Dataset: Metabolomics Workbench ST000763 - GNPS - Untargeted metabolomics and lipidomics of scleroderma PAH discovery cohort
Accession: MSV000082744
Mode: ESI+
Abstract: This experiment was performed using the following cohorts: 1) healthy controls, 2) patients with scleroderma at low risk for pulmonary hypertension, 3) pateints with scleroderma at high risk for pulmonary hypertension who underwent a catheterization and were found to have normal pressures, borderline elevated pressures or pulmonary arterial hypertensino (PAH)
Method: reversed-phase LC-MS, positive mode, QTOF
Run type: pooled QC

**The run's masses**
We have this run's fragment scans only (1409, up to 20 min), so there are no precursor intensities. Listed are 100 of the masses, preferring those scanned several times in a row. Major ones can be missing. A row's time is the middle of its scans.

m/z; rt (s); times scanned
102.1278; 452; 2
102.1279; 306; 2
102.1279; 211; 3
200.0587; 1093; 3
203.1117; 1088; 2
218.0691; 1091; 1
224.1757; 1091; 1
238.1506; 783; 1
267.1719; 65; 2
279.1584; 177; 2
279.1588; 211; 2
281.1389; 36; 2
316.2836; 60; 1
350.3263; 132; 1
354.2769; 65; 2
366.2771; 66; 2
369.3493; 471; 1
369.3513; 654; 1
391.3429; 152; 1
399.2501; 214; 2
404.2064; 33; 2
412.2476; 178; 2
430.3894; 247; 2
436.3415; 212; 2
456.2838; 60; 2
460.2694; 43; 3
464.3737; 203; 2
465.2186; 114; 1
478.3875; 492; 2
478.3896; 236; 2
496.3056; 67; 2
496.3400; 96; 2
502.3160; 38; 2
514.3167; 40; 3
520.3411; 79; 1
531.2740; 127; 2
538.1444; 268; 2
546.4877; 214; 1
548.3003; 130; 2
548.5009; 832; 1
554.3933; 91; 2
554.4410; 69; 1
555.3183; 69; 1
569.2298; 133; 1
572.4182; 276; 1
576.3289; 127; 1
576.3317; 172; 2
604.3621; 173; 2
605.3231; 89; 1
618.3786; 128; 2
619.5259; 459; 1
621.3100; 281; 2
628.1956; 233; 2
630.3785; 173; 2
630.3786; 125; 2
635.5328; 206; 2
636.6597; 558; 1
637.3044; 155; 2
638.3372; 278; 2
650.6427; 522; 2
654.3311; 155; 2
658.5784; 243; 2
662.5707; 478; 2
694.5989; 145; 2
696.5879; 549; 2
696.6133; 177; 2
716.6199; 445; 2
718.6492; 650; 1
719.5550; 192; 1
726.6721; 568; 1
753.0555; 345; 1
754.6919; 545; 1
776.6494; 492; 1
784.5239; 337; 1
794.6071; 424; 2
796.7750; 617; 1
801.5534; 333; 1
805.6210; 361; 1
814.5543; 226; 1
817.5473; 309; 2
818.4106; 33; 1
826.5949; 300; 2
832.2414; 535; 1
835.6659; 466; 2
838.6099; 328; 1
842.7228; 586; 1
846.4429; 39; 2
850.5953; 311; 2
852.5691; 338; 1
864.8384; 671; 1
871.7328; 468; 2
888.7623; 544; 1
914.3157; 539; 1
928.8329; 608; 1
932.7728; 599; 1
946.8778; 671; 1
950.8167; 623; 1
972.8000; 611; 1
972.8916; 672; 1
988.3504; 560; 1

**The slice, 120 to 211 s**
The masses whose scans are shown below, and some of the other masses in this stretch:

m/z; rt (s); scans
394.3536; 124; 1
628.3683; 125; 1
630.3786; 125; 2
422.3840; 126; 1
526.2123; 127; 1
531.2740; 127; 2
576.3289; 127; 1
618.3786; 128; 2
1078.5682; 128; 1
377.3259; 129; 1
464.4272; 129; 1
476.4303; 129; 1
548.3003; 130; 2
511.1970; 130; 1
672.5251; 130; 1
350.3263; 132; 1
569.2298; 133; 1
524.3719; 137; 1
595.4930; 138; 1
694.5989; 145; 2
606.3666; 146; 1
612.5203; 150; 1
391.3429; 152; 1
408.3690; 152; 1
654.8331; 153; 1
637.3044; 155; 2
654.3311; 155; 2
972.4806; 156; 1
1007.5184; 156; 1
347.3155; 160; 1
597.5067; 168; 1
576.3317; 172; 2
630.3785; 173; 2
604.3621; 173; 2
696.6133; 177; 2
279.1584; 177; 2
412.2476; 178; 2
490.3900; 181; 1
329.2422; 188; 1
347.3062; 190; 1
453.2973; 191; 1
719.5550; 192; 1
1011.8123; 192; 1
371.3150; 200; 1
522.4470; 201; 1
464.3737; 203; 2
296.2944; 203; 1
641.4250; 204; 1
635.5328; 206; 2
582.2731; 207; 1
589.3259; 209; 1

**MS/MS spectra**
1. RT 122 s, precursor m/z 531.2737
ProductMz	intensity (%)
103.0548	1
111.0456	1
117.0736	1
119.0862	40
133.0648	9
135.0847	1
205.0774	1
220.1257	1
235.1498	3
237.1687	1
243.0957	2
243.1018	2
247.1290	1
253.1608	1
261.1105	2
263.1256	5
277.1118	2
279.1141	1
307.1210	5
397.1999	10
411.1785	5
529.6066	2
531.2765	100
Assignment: Best ion formula, uncertain: C33H39O6+. Another ion of the same compound would help confirm this. (p = 0.87).
Fragment ions: 119.0862 = C9H11+; 133.0648 = C9H9O+; 235.1498 = C18H19+; 243.1018 = C15H15O3+; 307.1210 = C16H19O6+; 397.1999 = C24H29O5+; 531.2765 = C33H39O6+ precursor

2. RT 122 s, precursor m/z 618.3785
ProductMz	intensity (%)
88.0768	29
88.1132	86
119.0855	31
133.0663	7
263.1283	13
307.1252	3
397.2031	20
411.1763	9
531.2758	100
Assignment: By mass alone: 119.0855 C9H11+, 88.1132 C5H14N+, 88.0768 C4H10NO+. Formula candidates: C38H52NO6+, score 0.40. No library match.

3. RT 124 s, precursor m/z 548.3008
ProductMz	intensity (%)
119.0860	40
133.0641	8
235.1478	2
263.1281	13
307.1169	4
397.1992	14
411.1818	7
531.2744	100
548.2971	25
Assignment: Ion C33H42NO6+, likely [M+NH4]+ of C33H38O6; structure open. (p = 0.90).
Fragment ions: 119.0860 = C9H11+; 263.1281 = C15H19O4+; 307.1169 = C16H19O6+; 411.1818 = C24H27O6+; 531.2744 = C33H39O6+ (loss of NH3); 548.2971 = C33H42NO6+ precursor

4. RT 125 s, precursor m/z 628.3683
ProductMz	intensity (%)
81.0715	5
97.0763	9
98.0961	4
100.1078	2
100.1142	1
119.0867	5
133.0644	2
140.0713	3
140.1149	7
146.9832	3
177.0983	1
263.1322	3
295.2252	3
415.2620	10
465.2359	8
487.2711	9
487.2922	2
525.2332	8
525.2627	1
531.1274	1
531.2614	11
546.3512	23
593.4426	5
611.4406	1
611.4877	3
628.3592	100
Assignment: By mass alone: 119.0867 C9H11+, 98.0961 C6H12N+, 97.0763 C5H9N2+. Formula: undetermined. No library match.

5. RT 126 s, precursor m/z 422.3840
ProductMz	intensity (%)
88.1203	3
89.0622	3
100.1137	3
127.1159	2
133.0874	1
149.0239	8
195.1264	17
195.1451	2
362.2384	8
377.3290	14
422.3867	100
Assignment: Best ion formula, uncertain: C23H52NO5+.

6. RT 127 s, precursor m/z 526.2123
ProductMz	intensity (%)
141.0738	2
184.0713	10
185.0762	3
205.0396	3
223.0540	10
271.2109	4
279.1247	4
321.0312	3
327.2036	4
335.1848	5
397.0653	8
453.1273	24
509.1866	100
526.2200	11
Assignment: Losses from the precursor: NH3 to 509.1866. Formula: undetermined. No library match.

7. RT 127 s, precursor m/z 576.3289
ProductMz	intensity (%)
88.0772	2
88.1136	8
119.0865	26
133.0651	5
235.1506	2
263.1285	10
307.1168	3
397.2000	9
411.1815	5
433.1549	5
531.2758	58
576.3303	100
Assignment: Losses from the precursor: C2H7N to 531.2758. By mass alone: 119.0865 C9H11+, 88.1136 C5H14N+. Formula: undetermined. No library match.

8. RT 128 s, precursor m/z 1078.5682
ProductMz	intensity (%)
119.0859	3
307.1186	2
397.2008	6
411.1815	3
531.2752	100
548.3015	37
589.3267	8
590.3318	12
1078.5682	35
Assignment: Appears at about the same time as scan 3, and together they fit one molecule, C33H38O6, as [M+NH4]+ there and [2M+NH4]+ here. So this ion is probably C66H80NO12+.

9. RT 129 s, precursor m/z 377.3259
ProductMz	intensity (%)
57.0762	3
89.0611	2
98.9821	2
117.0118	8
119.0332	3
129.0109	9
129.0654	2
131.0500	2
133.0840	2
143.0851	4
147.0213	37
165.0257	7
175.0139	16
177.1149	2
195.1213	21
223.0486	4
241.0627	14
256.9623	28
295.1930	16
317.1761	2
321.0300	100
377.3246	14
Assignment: Best ion formula, uncertain: C21H45O5+. This scan alone may not settle the call.

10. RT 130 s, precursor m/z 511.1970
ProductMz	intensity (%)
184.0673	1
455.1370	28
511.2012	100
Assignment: Ion C23H38NaO7P2+, likely [M+Na]+ of C23H38O7P2; structure open. Another ion of the same compound would help confirm this. (p = 0.73).
Fragment ions: 455.1370 = C19H30NaO7P2+ (loss of C4H8); 511.2012 = C23H38NaO7P2+ precursor

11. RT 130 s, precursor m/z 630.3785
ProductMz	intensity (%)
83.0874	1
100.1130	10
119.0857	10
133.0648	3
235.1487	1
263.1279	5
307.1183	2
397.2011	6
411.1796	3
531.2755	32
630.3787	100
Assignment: By mass alone: 119.0857 C9H11+, 100.1130 C6H14N+. Formula candidates: C39H52NO6+, score 0.19; C32H57NO9P+, score 0.09. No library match.

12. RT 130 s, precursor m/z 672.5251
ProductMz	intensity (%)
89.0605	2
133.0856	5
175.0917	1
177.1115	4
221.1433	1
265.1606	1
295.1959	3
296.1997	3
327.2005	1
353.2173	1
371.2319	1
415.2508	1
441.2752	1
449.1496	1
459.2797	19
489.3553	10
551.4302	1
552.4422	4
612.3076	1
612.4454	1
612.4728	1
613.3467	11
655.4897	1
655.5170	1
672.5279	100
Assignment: Ion C34H74NO11+, likely [M+NH4]+ of C34H70O11; structure open. (p = 0.85). Class: Organooxygen compounds.
Fragment ions: 89.0605 = C4H9O2+; 133.0856 = C6H13O3+; 265.1606 = C19H21O+; 295.1959 = C20H25NO+•; 296.1997 = C17H28O4+•; 459.2797 = C20H43O11+; 552.4422 = C33H60O6+•; 612.4728 = C31H66NO10+ (loss of C3H8O); 672.5279 = C34H74NO11+ precursor
Chance of each structure for C34H70O11 [M+NH4]+: CCCCCCCCCCCCCCOCCOCCOCCOCCOCCOCCOCCOCCOCCOCCO 35%; CCCCCCCCCCCCC(C)OCCOCCOCCOCCOCCOCCOCCOCCOCCOCCO (in silico) 5%; not listed 60%

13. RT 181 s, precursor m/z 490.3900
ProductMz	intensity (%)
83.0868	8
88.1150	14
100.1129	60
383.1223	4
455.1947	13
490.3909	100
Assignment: Composition C30H52NO4+; not identified further. (p = 0.92).
Fragment ions: 83.0868 = C6H11+; 100.1129 = C6H14N+; 490.3909 = C30H52NO4+ precursor
Chance of each structure for C30H51NO4 [M+H]+: CCOC(=O)C1CCC2C3CCC4CC(O)C(OCC)CC4(C)C3C(NC3CCCCC3)CC12C 7%; CC(CCC(=O)NC1CCCCC1)C1CCC2C3C(O)CC4CC(O)CCC4(C)C3CC(O)C12C 3%; not listed 90%

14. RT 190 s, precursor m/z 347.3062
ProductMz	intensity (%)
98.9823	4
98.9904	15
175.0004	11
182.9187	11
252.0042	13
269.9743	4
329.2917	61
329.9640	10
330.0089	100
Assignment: Best ion formula, uncertain: C20H44O2P+. This scan alone may not settle the call.

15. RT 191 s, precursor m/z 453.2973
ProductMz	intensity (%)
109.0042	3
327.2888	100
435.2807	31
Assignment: Ion C22H46O7P+, likely [M+H]+ of C22H45O7P; structure open. This scan alone may not settle the call. (p = 0.78).
Fragment ions: 327.2888 = C20H39O3+
Chance of each structure for C22H45O7P [M+H]+: CCCCCCCCCCCCCCCCC(=O)OCC(O)COP(=O)(OC)OC (in silico) 11%; not listed 89%

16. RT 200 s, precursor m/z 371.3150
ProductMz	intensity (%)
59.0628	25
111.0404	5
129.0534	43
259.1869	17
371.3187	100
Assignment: Composition C22H43O4+; not identified further.

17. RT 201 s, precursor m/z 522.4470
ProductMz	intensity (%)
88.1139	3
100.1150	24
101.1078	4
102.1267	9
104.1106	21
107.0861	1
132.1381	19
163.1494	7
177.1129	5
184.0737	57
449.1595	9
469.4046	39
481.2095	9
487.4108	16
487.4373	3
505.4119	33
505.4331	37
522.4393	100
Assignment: Losses from the precursor: H2O + NH3 to 487.4108. By mass alone: 163.1494 C12H19+, 132.1381 C7H18NO+, 101.1078 C5H13N2+. Formula: undetermined. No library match.

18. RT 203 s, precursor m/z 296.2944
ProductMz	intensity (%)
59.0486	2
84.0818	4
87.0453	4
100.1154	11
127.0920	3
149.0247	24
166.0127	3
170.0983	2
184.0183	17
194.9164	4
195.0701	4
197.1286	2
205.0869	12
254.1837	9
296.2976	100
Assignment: By mass alone: 87.0453 C4H7O2+, 84.0818 C5H10N+, 59.0486 C3H7O+. Formula: undetermined. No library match.

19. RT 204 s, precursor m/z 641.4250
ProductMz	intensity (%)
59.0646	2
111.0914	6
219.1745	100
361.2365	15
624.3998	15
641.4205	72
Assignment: Losses from the precursor: NH3 to 624.3998. Formula candidates: C36H57N4O6+, score 0.21. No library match.

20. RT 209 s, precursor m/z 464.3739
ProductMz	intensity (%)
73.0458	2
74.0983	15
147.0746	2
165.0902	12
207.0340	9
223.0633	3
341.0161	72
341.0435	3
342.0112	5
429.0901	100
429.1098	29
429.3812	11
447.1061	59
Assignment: Likely siloxane background ion. (p = 0.95)

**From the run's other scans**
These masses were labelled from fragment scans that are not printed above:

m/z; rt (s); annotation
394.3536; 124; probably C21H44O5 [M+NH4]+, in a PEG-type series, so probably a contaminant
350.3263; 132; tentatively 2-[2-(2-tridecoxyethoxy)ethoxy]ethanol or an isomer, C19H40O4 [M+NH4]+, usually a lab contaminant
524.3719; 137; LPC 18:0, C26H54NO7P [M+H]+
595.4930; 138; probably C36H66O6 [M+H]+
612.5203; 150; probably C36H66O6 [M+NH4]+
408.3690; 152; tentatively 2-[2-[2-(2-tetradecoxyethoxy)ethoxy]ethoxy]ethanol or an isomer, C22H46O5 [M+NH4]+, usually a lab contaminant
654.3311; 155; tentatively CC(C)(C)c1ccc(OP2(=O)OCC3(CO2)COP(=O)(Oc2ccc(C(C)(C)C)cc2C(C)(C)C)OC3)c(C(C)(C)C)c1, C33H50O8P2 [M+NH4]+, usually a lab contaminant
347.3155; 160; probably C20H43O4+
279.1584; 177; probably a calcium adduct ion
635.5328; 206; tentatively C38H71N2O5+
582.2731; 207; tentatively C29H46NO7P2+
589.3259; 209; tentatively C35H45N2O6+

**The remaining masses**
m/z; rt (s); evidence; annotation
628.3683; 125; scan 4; unknown
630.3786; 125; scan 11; unknown
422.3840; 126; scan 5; tentatively C23H52NO5+
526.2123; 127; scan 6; unknown
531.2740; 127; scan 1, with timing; probably [M+H]+ of the molecule that gives 548.3003 (C33H38O6)
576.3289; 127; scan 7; unknown
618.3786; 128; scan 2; unknown
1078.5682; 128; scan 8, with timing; probably [2M+NH4]+ of the molecule that gives 548.3003 (C33H38O6)
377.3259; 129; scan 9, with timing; probably [M+H]+ of the molecule that gives 394.3536 (C21H44O5), in a PEG-type series, so probably a contaminant
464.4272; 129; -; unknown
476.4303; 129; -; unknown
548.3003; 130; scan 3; probably C33H38O6 [M+NH4]+
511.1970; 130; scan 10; probably C23H38O7P2 [M+Na]+
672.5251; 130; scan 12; probably C34H70O11 [M+NH4]+
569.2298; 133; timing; probably [M+K]+ of the molecule that gives 548.3003 (C33H38O6)
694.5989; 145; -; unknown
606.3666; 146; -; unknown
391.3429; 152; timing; probably [M+H]+ of the molecule that gives 408.3690 (C22H46O5), usually a lab contaminant
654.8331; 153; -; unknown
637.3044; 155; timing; probably [M+H]+ of the molecule that gives 654.3311 (C33H50O8P2), usually a lab contaminant
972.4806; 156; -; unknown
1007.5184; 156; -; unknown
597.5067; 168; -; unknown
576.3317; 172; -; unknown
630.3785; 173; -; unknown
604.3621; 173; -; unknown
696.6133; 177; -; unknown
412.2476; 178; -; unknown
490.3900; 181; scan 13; C30H52NO4+
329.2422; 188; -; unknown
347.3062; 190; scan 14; tentatively C20H44O2P+
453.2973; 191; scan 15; probably C22H45O7P [M+H]+
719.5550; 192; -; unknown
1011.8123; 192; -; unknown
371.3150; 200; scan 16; probably C22H43O4+
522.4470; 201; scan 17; unknown
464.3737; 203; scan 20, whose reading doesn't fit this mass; unknown
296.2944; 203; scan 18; unknown
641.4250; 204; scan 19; unknown

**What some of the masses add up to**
- At 124 s, 2 masses probably come from one molecule, C21H44O5, in a PEG-type series, so probably a contaminant: 394.3536 [M+NH4]+ and 377.3259 [M+H]+.
- At 130 s, 4 masses probably come from one molecule, C33H38O6: 548.3003 [M+NH4]+, 531.2740 [M+H]+, 569.2298 [M+K]+ and 1078.5682 [2M+NH4]+.
- At 152 s, 2 masses probably come from one molecule, tentatively 2-[2-[2-(2-tetradecoxyethoxy)ethoxy]ethoxy]ethanol or an isomer (C22H46O5), usually a lab contaminant: 408.3690 [M+NH4]+ and 391.3429 [M+H]+.
- At 155 s, 2 masses probably come from one molecule, tentatively CC(C)(C)c1ccc(OP2(=O)OCC3(CO2)COP(=O)(Oc2ccc(C(C)(C)C)cc2C(C)(C)C)OC3)c(C(C)(C)C)c1 (C33H50O8P2), usually a lab contaminant: 654.3311 [M+NH4]+ and 637.3044 [M+H]+.